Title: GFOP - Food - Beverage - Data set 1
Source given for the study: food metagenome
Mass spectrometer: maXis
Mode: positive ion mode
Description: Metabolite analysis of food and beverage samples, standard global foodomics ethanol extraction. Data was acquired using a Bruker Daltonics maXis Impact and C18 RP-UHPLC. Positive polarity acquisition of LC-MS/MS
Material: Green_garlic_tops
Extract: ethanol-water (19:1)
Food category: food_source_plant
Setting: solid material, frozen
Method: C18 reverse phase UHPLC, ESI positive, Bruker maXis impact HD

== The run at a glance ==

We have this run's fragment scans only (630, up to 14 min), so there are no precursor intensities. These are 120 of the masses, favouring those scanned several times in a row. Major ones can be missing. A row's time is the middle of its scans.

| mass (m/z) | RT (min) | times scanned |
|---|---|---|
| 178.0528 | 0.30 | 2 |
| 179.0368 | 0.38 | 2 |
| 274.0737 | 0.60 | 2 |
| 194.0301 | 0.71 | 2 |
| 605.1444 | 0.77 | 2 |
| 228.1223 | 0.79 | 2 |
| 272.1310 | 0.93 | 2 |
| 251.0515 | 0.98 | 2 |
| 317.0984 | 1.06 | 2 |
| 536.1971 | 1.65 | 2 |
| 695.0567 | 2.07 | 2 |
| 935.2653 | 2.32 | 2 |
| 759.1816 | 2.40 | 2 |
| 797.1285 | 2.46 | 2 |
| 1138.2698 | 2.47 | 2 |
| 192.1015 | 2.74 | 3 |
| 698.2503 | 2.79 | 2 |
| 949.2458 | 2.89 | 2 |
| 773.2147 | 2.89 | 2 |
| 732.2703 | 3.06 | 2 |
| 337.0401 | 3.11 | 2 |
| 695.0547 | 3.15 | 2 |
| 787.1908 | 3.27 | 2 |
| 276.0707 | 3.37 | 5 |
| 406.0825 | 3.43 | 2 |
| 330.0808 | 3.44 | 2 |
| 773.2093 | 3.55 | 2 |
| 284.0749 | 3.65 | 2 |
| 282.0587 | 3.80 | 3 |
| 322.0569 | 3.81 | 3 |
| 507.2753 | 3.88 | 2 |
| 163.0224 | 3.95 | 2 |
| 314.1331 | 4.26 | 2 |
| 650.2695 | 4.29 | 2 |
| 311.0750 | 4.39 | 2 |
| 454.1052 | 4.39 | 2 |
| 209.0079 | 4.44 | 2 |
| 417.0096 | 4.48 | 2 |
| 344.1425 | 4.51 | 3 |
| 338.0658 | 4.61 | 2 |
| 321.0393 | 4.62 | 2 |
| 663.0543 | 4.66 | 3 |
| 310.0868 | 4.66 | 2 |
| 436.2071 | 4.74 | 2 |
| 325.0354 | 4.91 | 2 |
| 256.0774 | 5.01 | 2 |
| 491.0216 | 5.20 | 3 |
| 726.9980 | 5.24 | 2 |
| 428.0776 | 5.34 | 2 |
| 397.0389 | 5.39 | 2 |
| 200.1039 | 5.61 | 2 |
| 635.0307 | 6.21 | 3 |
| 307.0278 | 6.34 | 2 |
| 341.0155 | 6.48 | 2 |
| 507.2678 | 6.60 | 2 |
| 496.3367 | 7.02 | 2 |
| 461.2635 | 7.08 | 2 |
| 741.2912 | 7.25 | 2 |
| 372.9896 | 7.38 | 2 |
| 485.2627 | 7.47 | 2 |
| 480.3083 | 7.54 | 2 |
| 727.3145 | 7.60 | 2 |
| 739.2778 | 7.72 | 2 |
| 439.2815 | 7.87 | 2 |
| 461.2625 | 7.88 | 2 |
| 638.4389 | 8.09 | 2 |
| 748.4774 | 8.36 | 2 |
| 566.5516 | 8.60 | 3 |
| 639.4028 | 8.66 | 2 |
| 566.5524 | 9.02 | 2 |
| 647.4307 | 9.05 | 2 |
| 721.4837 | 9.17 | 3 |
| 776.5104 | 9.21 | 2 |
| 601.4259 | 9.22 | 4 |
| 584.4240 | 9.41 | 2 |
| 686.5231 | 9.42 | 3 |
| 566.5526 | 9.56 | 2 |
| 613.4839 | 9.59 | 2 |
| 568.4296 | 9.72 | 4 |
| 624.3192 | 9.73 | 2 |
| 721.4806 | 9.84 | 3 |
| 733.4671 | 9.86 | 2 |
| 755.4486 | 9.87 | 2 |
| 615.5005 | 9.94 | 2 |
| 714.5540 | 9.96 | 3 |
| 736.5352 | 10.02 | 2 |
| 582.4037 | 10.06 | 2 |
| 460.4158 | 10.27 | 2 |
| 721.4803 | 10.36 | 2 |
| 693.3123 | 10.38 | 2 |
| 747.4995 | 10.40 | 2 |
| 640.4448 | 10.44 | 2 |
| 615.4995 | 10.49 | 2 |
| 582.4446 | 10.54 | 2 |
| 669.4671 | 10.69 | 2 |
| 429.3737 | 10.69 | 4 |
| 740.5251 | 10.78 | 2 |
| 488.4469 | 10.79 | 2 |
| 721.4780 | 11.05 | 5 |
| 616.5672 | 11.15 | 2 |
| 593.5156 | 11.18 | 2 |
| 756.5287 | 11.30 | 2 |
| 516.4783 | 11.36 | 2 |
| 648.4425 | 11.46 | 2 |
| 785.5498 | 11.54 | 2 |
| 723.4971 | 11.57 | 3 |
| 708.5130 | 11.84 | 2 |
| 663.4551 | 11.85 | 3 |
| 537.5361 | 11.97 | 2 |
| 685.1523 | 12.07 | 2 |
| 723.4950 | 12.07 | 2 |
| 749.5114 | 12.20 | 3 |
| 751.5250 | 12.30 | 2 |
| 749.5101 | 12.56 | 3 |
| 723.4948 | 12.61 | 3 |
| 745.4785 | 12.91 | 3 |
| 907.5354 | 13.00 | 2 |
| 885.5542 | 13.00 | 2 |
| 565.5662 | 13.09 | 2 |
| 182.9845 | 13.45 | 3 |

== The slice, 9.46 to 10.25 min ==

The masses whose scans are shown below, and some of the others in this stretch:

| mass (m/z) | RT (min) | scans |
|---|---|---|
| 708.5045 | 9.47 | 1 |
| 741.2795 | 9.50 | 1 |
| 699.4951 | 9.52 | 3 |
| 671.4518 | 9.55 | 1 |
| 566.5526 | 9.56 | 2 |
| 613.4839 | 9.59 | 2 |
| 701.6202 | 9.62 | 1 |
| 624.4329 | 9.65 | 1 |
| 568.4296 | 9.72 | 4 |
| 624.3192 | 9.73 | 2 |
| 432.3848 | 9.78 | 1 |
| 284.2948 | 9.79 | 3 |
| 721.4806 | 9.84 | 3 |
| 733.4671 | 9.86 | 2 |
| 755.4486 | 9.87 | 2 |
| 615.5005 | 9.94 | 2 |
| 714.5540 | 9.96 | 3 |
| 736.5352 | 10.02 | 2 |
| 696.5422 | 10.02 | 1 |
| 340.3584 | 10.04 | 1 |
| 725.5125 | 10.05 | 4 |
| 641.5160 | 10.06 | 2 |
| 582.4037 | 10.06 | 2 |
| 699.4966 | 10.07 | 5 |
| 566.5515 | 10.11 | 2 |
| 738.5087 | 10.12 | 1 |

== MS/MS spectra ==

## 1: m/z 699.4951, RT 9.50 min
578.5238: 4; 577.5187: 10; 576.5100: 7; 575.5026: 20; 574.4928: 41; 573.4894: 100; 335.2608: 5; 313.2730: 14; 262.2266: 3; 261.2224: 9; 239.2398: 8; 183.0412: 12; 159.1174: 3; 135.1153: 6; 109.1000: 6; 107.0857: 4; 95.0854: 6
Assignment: [M+H]+ of C39H71O8P: CCC=CCC=CCC=CCCCCCCCC(=O)OC(COC(=O)CCCCCCCCCCCCCCC)COP(=O)(O)OCC, or an isomer much like it.
Assigned peaks: 577.5187 C37H69O4+ | 575.5026 C37H67O4+ | 573.4894 C37H65O4+ | 335.2608 C21H35O3+ | 313.2730 C19H37O3+ | 261.2224 C18H29O+ | 183.0412 C5H12O5P+ | 135.1153 C10H15+ | 109.1000 C8H13+ | 107.0857 C8H11+ | 95.0854 C7H11+
Structure candidates for C39H71O8P [M+H]+, most likely first: CCC=CCC=CCC=CCCCCCCCC(=O)OC(COC(=O)CCCCCCCCCCCCCCC)COP(=O)(O)OCC: 0.32 | other: 0.68

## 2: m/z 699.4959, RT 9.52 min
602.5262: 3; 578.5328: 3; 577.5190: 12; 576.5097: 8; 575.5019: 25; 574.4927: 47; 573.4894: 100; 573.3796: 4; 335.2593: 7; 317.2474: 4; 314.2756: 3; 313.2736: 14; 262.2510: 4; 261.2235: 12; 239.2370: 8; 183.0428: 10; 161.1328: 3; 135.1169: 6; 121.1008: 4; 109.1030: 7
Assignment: [M+H]+ of C39H71O8P: CCC=CCC=CCC=CCCCCCCCC(=O)OC(COC(=O)CCCCCCCCCCCCCCC)COP(=O)(O)OCC, or an isomer much like it.
Assigned peaks: 577.5190 C37H69O4+ | 575.5019 C37H67O4+ | 573.4894 C37H65O4+ | 335.2593 C21H35O3+ | 313.2736 C19H37O3+ | 261.2235 C18H29O+ | 239.2370 C16H31O+ | 135.1169 C10H15+ | 121.1008 C9H13+
Structure candidates for C39H71O8P [M+H]+, most likely first: CCC=CCC=CCC=CCCCCCCCC(=O)OC(COC(=O)CCCCCCCCCCCCCCC)COP(=O)(O)OCC: 0.32 | other: 0.68

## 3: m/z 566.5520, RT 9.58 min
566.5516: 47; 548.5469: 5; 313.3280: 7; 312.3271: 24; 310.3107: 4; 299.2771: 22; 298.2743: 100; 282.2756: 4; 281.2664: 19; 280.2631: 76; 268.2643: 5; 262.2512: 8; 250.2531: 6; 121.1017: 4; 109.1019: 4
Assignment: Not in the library, but it fragments like Cer 40:2;O2 offset by -54.0470 = -C4H6. (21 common, 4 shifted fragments) That gives C36H71NO3 ([M+H]+). The scaffold is a hypothesis.
Assigned peaks: 566.5516 C36H72NO3+ (precursor) | 310.3107 C20H40NO+ | 298.2743 C18H36NO2+ | 280.2631 C18H34NO+ | 268.2643 C17H34NO+ | 262.2512 C18H32N+ | 250.2531 C17H32N+ | 121.1017 C9H13+ | 109.1019 C8H13+

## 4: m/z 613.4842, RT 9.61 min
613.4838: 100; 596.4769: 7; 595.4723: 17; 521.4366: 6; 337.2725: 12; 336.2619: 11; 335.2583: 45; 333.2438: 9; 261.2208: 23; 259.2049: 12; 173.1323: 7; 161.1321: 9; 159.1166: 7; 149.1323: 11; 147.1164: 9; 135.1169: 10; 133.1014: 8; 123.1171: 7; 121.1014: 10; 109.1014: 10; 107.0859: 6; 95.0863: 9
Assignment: Ion C39H65O5+, likely [M+H]+ of C39H64O5; structure open. Likely class: Glycerolipids.
Assigned peaks: 613.4838 C39H65O5+ (precursor) | 595.4723 C39H63O4+ | 521.4366 C36H57O2+ | 337.2725 C21H37O3+ | 335.2583 C21H35O3+ | 333.2438 C21H33O3+ | 261.2208 C18H29O+ | 259.2049 C18H27O+ | 173.1323 C13H17+ | 161.1321 C12H17+ | 159.1166 C12H15+ | 149.1323 C11H17+ | 147.1164 C11H15+ | 135.1169 C10H15+ | 133.1014 C10H13+ | 123.1171 C9H15+ | 121.1014 C9H13+ | 109.1014 C8H13+ | 107.0859 C8H11+ | 95.0863 C7H11+

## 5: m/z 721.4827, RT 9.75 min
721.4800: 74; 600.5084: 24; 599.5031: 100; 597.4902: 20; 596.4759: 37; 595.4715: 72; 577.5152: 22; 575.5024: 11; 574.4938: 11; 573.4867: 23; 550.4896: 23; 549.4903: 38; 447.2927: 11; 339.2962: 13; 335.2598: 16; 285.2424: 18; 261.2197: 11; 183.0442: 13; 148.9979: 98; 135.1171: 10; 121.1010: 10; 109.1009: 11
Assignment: [M+Na]+ of C39H71O8P; probably CCC=CCC=CCC=CCCCCCCCC(=O)OC(COC(=O)CCCCCCCCCCCCCCC)COP(=O)(O)OCC or a near isomer. Likely class: Glycerophospholipids.
Assigned peaks: 721.4800 C39H71NaO8P+ (precursor) | 599.5031 C37H68NaO4+ | 335.2598 C21H35O3+ | 285.2424 C17H33O3+ | 183.0442 C12H7O2+ | 135.1171 C10H15+ | 121.1010 C9H13+ | 109.1009 C8H13+
Structure candidates for C39H71O8P [M+Na]+, most likely first: CCC=CCC=CCC=CCCCCCCCC(=O)OC(COC(=O)CCCCCCCCCCCCCCC)COP(=O)(O)OCC: 0.21 | CCCC=CCC=CCCCCCCCC(=O)OC(COC(=O)CCCCCCCC=CCCCCCCCC)COP(=O)(O)OCC: 0.04 | CCC=CCC=CCC=CCCCCCCCCCC(=O)OC(COC(=O)CCCCCCCCCCCCC)COP(=O)(O)OCC: 0.03 | other: 0.72

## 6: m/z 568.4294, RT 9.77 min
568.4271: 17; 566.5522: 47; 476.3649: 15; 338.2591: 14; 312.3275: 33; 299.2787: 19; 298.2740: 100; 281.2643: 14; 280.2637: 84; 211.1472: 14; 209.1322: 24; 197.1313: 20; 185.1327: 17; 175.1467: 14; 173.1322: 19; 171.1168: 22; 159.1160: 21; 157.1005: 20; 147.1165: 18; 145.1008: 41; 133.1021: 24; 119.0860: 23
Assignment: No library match. No confident formula.

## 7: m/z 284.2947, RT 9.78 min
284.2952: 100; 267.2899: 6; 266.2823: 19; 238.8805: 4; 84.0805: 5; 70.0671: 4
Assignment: Ion C18H38NO+, likely [M+H]+ of C18H37NO; structure open.
Assigned peaks: 284.2952 C18H38NO+ (precursor) | 266.2823 C18H36N+ | 84.0805 C5H10N+

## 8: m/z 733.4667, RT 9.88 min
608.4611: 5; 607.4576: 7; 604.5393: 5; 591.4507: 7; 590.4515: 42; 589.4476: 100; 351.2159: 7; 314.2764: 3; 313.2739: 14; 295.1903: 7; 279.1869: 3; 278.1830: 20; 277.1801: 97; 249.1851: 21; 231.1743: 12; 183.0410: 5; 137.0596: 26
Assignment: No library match. No confident formula.

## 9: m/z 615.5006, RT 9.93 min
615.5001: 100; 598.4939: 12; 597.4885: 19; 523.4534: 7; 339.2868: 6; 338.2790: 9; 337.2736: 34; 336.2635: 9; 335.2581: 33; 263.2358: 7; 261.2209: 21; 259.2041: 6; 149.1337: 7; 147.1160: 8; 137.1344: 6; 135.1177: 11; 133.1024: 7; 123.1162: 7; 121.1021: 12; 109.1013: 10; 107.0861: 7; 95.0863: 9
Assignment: Ion formula probably C39H67O5+.
Assigned peaks: 615.5001 C39H67O5+ (precursor) | 597.4885 C39H65O4+ | 523.4534 C36H59O2+ | 339.2868 C21H39O3+ | 337.2736 C21H37O3+ | 335.2581 C21H35O3+ | 263.2358 C18H31O+ | 261.2209 C18H29O+ | 259.2041 C18H27O+ | 149.1337 C11H17+ | 147.1160 C11H15+ | 135.1177 C10H15+ | 133.1024 C10H13+ | 123.1162 C9H15+ | 121.1021 C9H13+ | 109.1013 C8H13+ | 107.0861 C8H11+ | 95.0863 C7H11+

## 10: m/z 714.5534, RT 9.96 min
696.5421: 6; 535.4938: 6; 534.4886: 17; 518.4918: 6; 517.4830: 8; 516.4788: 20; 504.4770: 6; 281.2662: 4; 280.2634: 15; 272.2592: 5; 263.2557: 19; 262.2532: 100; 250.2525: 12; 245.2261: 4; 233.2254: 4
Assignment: Tentatively the lipid HexCer 34:2;O3 (C40H75NO9, [M+H]+).
Assigned peaks: 696.5421 C40H74NO8+ | 534.4886 C34H64NO3+ | 518.4918 C34H64NO2+ | 516.4788 C34H62NO2+ | 504.4770 C33H62NO2+ | 280.2634 C18H34NO+ | 272.2592 C16H34NO2+ | 262.2532 C18H32N+ | 250.2525 C17H32N+ | 245.2261 C18H29+ | 233.2254 C17H29+

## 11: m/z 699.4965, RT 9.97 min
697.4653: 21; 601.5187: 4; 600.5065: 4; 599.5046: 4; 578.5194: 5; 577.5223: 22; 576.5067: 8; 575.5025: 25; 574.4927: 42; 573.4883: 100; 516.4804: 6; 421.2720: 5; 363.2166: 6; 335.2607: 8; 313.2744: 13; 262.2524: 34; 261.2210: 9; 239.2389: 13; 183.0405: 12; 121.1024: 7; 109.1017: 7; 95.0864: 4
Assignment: [M+H]+ of C39H71O8P; probably CCC=CCC=CCC=CCCCCCCCC(=O)OC(COC(=O)CCCCCCCCCCCCCCC)COP(=O)(O)OCC or a near isomer. Likely class: Glycerophospholipids.
Assigned peaks: 577.5223 C37H69O4+ | 575.5025 C37H67O4+ | 573.4883 C37H65O4+ | 421.2720 C21H42O6P+ | 363.2166 C21H31O5+ | 335.2607 C21H35O3+ | 313.2744 C19H37O3+ | 261.2210 C18H29O+ | 239.2389 C16H31O+ | 183.0405 C5H12O5P+ | 121.1024 C9H13+ | 109.1017 C8H13+ | 95.0864 C7H11+
Structure candidates for C39H71O8P [M+H]+, most likely first: CCC=CCC=CCC=CCCCCCCCC(=O)OC(COC(=O)CCCCCCCCCCCCCCC)COP(=O)(O)OCC: 0.31 | other: 0.69

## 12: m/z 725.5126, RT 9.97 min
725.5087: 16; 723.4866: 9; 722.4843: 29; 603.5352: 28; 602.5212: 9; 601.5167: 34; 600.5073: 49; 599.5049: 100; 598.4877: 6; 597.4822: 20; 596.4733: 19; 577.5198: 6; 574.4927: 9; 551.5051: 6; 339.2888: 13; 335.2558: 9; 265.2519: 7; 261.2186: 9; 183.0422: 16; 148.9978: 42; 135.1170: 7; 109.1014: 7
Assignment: Ion formula probably C41H74O8P+. Another ion of the same compound would help confirm this.
Assigned peaks: 725.5087 C41H74O8P+ (precursor) | 603.5352 C39H71O4+ | 601.5167 C39H69O4+ | 599.5049 C39H67O4+ | 577.5198 C37H69O4+ | 551.5051 C35H67O4+ | 339.2888 C21H39O3+ | 335.2558 C21H35O3+ | 265.2519 C18H33O+ | 261.2186 C18H29O+ | 148.9978 C4H6O4P+ | 135.1170 C10H15+ | 109.1014 C8H13+

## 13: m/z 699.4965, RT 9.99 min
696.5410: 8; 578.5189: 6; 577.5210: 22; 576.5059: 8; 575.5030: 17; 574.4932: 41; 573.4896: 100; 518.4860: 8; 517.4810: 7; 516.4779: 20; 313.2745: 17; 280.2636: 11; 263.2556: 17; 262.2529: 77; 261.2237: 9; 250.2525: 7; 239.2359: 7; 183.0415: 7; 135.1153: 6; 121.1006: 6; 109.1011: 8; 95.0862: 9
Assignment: [M+H]+ of C39H71O8P: CCC=CCC=CCC=CCCCCCCCC(=O)OC(COC(=O)CCCCCCCCCCCCCCC)COP(=O)(O)OCC, or an isomer much like it. Likely class: Glycerophospholipids.
Assigned peaks: 577.5210 C37H69O4+ | 575.5030 C37H67O4+ | 573.4896 C37H65O4+ | 313.2745 C19H37O3+ | 239.2359 C16H31O+ | 135.1153 C10H15+ | 121.1006 C9H13+ | 109.1011 C8H13+ | 95.0862 C7H11+
Structure candidates for C39H71O8P [M+H]+, most likely first: CCC=CCC=CCC=CCCCCCCCC(=O)OC(COC(=O)CCCCCCCCCCCCCCC)COP(=O)(O)OCC: 0.46 | CCCCC=CCCCCCCCC(=O)OCC(COP(=O)(O)OCC)OC(=O)CCCCCCCCCC=CCC=CCCCCC: 0.04 | CCCCC=CCC=CCCCCCCCC(=O)OC(COC(=O)CCCCCCCC=CCCCCCCC)COP(=O)(O)OCC: 0.04 | CCC=CCC=CCC=CCCCCCCCC(=O)OCC(COP(=O)(O)OCC)OC(=O)CCCCCCCCCCCCCCC (in silico): 0.03 | other: 0.43

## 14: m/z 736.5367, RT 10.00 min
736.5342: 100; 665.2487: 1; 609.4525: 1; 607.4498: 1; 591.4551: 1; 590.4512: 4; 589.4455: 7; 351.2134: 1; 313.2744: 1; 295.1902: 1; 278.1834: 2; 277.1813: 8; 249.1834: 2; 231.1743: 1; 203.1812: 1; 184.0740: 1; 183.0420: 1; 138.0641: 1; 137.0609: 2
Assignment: Elutes with scan 10, and the two masses fit one molecule, C40H75NO9, as [M+H]+ there and [M+Na]+ here. Tentatively the lipid HexCer 34:2;O3 (C40H75NO9, [M+Na]+). Another ion of the same compound would help confirm this.
Assigned peaks: 736.5342 C40H75NNaO9+ (precursor) | 589.4455 C34H62NaO6+ | 313.2744 C19H37O3+ | 231.1743 C16H23O+ | 203.1812 C15H23+ | 137.0609 C8H9O2+

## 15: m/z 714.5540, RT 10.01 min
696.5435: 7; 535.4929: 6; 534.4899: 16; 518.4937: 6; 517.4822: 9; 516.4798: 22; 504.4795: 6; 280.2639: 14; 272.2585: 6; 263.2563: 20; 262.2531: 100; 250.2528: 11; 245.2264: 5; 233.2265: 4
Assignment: Tentatively the lipid HexCer 34:2;O3 (C40H75NO9, [M+H]+).
Assigned peaks: 696.5435 C40H74NO8+ | 534.4899 C34H64NO3+ | 518.4937 C34H64NO2+ | 516.4798 C34H62NO2+ | 504.4795 C33H62NO2+ | 280.2639 C18H34NO+ | 272.2585 C16H34NO2+ | 262.2531 C18H32N+ | 250.2528 C17H32N+ | 245.2264 C18H29+

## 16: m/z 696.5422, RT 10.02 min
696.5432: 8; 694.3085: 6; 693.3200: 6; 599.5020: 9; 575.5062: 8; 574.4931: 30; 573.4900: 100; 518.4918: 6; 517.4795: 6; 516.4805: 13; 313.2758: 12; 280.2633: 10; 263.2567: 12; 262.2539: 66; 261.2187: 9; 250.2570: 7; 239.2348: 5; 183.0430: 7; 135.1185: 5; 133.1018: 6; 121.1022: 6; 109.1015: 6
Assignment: Ion formula probably C40H74NO8+.
Assigned peaks: 696.5432 C40H74NO8+ (precursor) | 599.5020 C39H67O4+ | 575.5062 C37H67O4+ | 573.4900 C37H65O4+ | 518.4918 C34H64NO2+ | 516.4805 C34H62NO2+ | 280.2633 C18H34NO+ | 262.2539 C18H32N+ | 261.2187 C18H29O+ | 239.2348 C16H31O+ | 183.0430 C12H7O2+ | 133.1018 C10H13+ | 121.1022 C9H13+ | 109.1015 C8H13+

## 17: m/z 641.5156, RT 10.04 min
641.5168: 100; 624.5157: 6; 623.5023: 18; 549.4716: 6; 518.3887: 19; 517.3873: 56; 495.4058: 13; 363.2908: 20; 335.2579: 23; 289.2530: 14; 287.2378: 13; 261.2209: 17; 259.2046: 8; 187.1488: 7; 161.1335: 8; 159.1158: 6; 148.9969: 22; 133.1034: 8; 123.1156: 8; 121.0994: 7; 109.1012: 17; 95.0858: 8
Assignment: Ion formula probably C41H69O5+.
Assigned peaks: 641.5168 C41H69O5+ (precursor) | 623.5023 C41H67O4+ | 549.4716 C38H61O2+ | 517.3873 C32H53O5+ | 495.4058 C30H55O5+ | 363.2908 C23H39O3+ | 335.2579 C21H35O3+ | 289.2530 C20H33O+ | 287.2378 C20H31O+ | 261.2209 C18H29O+ | 259.2046 C18H27O+ | 187.1488 C14H19+ | 161.1335 C12H17+ | 159.1158 C12H15+ | 123.1156 C9H15+ | 121.0994 C9H13+ | 109.1012 C8H13+ | 95.0858 C7H11+

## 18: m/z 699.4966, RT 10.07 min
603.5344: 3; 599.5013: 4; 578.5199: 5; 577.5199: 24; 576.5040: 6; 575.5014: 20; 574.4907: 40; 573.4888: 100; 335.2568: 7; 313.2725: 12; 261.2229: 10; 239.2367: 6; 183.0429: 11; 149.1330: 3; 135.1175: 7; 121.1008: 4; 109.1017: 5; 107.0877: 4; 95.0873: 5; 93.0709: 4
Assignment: [M+H]+ of C39H71O8P; probably CCC=CCC=CCC=CCCCCCCCC(=O)OC(COC(=O)CCCCCCCCCCCCCCC)COP(=O)(O)OCC or a near isomer.
Assigned peaks: 599.5013 C39H67O4+ | 577.5199 C37H69O4+ | 575.5014 C37H67O4+ | 573.4888 C37H65O4+ | 335.2568 C21H35O3+ | 313.2725 C19H37O3+ | 261.2229 C18H29O+ | 239.2367 C16H31O+ | 135.1175 C10H15+ | 121.1008 C9H13+ | 109.1017 C8H13+
Structure candidates for C39H71O8P [M+H]+, most likely first: CCC=CCC=CCC=CCCCCCCCC(=O)OC(COC(=O)CCCCCCCCCCCCCCC)COP(=O)(O)OCC: 0.32 | other: 0.68

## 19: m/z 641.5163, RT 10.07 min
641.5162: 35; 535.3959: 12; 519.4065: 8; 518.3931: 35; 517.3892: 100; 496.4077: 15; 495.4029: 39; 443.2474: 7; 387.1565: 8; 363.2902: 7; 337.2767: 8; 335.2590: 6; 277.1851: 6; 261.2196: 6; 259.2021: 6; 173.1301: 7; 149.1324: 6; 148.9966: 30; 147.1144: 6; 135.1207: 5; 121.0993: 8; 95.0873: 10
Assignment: Ion formula probably C41H69O5+.
Assigned peaks: 641.5162 C41H69O5+ (precursor) | 519.4065 C32H55O5+ | 517.3892 C32H53O5+ | 495.4029 C30H55O5+ | 363.2902 C23H39O3+ | 337.2767 C21H37O3+ | 335.2590 C21H35O3+ | 261.2196 C18H29O+ | 259.2021 C18H27O+ | 173.1301 C13H17+ | 149.1324 C11H17+ | 121.0993 C9H13+

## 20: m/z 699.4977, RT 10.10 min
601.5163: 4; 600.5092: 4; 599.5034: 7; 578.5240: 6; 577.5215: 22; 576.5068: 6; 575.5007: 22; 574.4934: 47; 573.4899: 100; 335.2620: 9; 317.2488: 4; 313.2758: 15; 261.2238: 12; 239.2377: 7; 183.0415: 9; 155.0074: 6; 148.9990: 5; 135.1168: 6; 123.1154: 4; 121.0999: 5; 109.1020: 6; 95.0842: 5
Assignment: [M+H]+ of C39H71O8P; probably CCC=CCC=CCC=CCCCCCCCC(=O)OC(COC(=O)CCCCCCCCCCCCCCC)COP(=O)(O)OCC or a near isomer.
Assigned peaks: 599.5034 C39H67O4+ | 577.5215 C37H69O4+ | 575.5007 C37H67O4+ | 573.4899 C37H65O4+ | 317.2488 C21H33O2+ | 313.2758 C19H37O3+ | 239.2377 C16H31O+ | 148.9990 C4H6O4P+ | 135.1168 C10H15+ | 121.0999 C9H13+ | 109.1020 C8H13+ | 95.0842 C7H11+
Structure candidates for C39H71O8P [M+H]+, most likely first: CCC=CCC=CCC=CCCCCCCCC(=O)OC(COC(=O)CCCCCCCCCCCCCCC)COP(=O)(O)OCC: 0.32 | other: 0.68

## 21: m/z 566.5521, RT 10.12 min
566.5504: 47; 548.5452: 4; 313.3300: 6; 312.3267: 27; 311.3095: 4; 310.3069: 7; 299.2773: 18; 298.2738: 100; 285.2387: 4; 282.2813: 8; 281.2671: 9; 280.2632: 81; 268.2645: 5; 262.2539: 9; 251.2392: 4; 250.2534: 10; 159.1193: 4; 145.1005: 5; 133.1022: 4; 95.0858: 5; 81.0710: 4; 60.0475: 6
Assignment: Ion C36H72NO3+; neutral C36H71NO3, RDBE 2; structure open.
Assigned peaks: 566.5504 C36H72NO3+ (precursor) | 312.3267 C20H42NO+ | 310.3069 C20H40NO+ | 298.2738 C18H36NO2+ | 282.2813 C18H36NO+ | 280.2632 C18H34NO+ | 268.2645 C17H34NO+ | 262.2539 C18H32N+ | 250.2534 C17H32N+ | 145.1005 C11H13+ | 95.0858 C7H11+

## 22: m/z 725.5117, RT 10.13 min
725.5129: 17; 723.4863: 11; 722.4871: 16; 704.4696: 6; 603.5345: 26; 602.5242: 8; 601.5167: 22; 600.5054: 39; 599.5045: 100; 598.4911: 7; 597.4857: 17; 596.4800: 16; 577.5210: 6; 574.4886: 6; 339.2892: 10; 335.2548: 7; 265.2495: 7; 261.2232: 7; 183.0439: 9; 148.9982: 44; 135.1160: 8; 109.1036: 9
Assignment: Ion C41H74O8P+, likely [M+H]+ of C41H73O8P; structure open.
Assigned peaks: 725.5129 C41H74O8P+ (precursor) | 603.5345 C39H71O4+ | 601.5167 C39H69O4+ | 599.5045 C39H67O4+ | 577.5210 C37H69O4+ | 339.2892 C21H39O3+ | 335.2548 C21H35O3+ | 265.2495 C18H33O+ | 261.2232 C18H29O+ | 183.0439 C12H7O2+ | 148.9982 C4H6O4P+ | 135.1160 C10H15+

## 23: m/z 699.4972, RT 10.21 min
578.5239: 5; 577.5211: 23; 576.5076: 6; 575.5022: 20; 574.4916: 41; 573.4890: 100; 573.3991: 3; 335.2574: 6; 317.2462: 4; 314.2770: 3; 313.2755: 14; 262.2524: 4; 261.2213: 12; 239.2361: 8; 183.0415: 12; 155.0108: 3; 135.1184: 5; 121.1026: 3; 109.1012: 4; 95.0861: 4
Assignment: [M+H]+ of C39H71O8P: CCC=CCC=CCC=CCCCCCCCC(=O)OC(COC(=O)CCCCCCCCCCCCCCC)COP(=O)(O)OCC, or an isomer much like it. Likely class: Glycerophospholipids.
Assigned peaks: 577.5211 C37H69O4+ | 575.5022 C37H67O4+ | 573.4890 C37H65O4+ | 335.2574 C21H35O3+ | 313.2755 C19H37O3+ | 261.2213 C18H29O+ | 239.2361 C16H31O+ | 95.0861 C7H11+
Structure candidates for C39H71O8P [M+H]+, most likely first: CCC=CCC=CCC=CCCCCCCCC(=O)OC(COC(=O)CCCCCCCCCCCCCCC)COP(=O)(O)OCC: 0.32 | other: 0.68

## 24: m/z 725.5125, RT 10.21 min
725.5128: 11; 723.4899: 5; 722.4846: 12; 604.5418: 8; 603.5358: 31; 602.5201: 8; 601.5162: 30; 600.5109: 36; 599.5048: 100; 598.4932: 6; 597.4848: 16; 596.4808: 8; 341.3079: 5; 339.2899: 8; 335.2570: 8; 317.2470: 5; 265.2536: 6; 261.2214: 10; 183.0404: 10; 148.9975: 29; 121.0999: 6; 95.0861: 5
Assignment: Ion C41H74O8P+, likely [M+H]+ of C41H73O8P; structure open.
Assigned peaks: 725.5128 C41H74O8P+ (precursor) | 603.5358 C39H71O4+ | 599.5048 C39H67O4+ | 341.3079 C21H41O3+ | 339.2899 C21H39O3+ | 335.2570 C21H35O3+ | 317.2470 C21H33O2+ | 265.2536 C18H33O+ | 261.2214 C18H29O+ | 183.0404 C5H12O5P+ | 148.9975 C4H6O4P+ | 121.0999 C9H13+ | 95.0861 C7H11+

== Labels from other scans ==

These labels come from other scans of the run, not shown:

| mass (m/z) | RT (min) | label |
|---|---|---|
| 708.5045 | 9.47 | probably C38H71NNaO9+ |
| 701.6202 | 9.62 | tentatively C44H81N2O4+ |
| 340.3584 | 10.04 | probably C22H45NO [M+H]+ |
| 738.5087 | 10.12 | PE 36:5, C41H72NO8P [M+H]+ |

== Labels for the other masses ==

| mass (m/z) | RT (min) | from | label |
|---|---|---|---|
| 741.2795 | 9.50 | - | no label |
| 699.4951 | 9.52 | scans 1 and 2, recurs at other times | CCC=CCC=CCC=CCCCCCCCC(=O)OC(COC(=O)CCCCCCCCCCCCCCC)COP(=O)(O)OCC or an isomer, C39H71O8P [M+H]+ (perhaps background, or a peak's tail) |
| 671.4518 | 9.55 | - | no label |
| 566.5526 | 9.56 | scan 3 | probably C36H71NO3 [M+H]+ |
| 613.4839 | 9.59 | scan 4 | probably C39H64O5 [M+H]+ |
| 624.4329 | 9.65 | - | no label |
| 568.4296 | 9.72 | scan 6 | no label |
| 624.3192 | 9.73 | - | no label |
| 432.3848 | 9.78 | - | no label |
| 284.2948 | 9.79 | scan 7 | probably C18H37NO [M+H]+ |
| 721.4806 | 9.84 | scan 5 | likely CCC=CCC=CCC=CCCCCCCCC(=O)OC(COC(=O)CCCCCCCCCCCCCCC)COP(=O)(O)OCC or an isomer, C39H71O8P [M+Na]+ |
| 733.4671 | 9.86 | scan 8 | no label |
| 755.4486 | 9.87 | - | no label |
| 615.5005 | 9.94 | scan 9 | tentatively C39H67O5+ |
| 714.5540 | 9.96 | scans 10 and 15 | tentatively HexCer 34:2;O3, C40H75NO9 [M+H]+ |
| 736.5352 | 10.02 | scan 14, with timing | probably [M+Na]+ of the molecule that gives 714.5540 (tentatively HexCer 34:2;O3) |
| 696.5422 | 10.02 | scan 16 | tentatively C40H74NO8+ |
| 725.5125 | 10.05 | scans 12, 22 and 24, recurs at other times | probably C41H73O8P [M+H]+ (perhaps background, or a peak's tail) |
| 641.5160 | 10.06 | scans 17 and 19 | tentatively C41H69O5+ |
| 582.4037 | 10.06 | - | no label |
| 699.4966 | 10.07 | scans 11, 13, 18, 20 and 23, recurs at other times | likely CCC=CCC=CCC=CCCCCCCCC(=O)OC(COC(=O)CCCCCCCCCCCCCCC)COP(=O)(O)OCC or an isomer, C39H71O8P [M+H]+ (perhaps background, or a peak's tail) |
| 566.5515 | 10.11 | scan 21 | C36H72NO3+ |

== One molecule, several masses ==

- At 9.96 min, 2 masses probably come from one molecule, tentatively HexCer 34:2;O3 (C40H75NO9): 714.5540 [M+H]+ and 736.5352 [M+Na]+.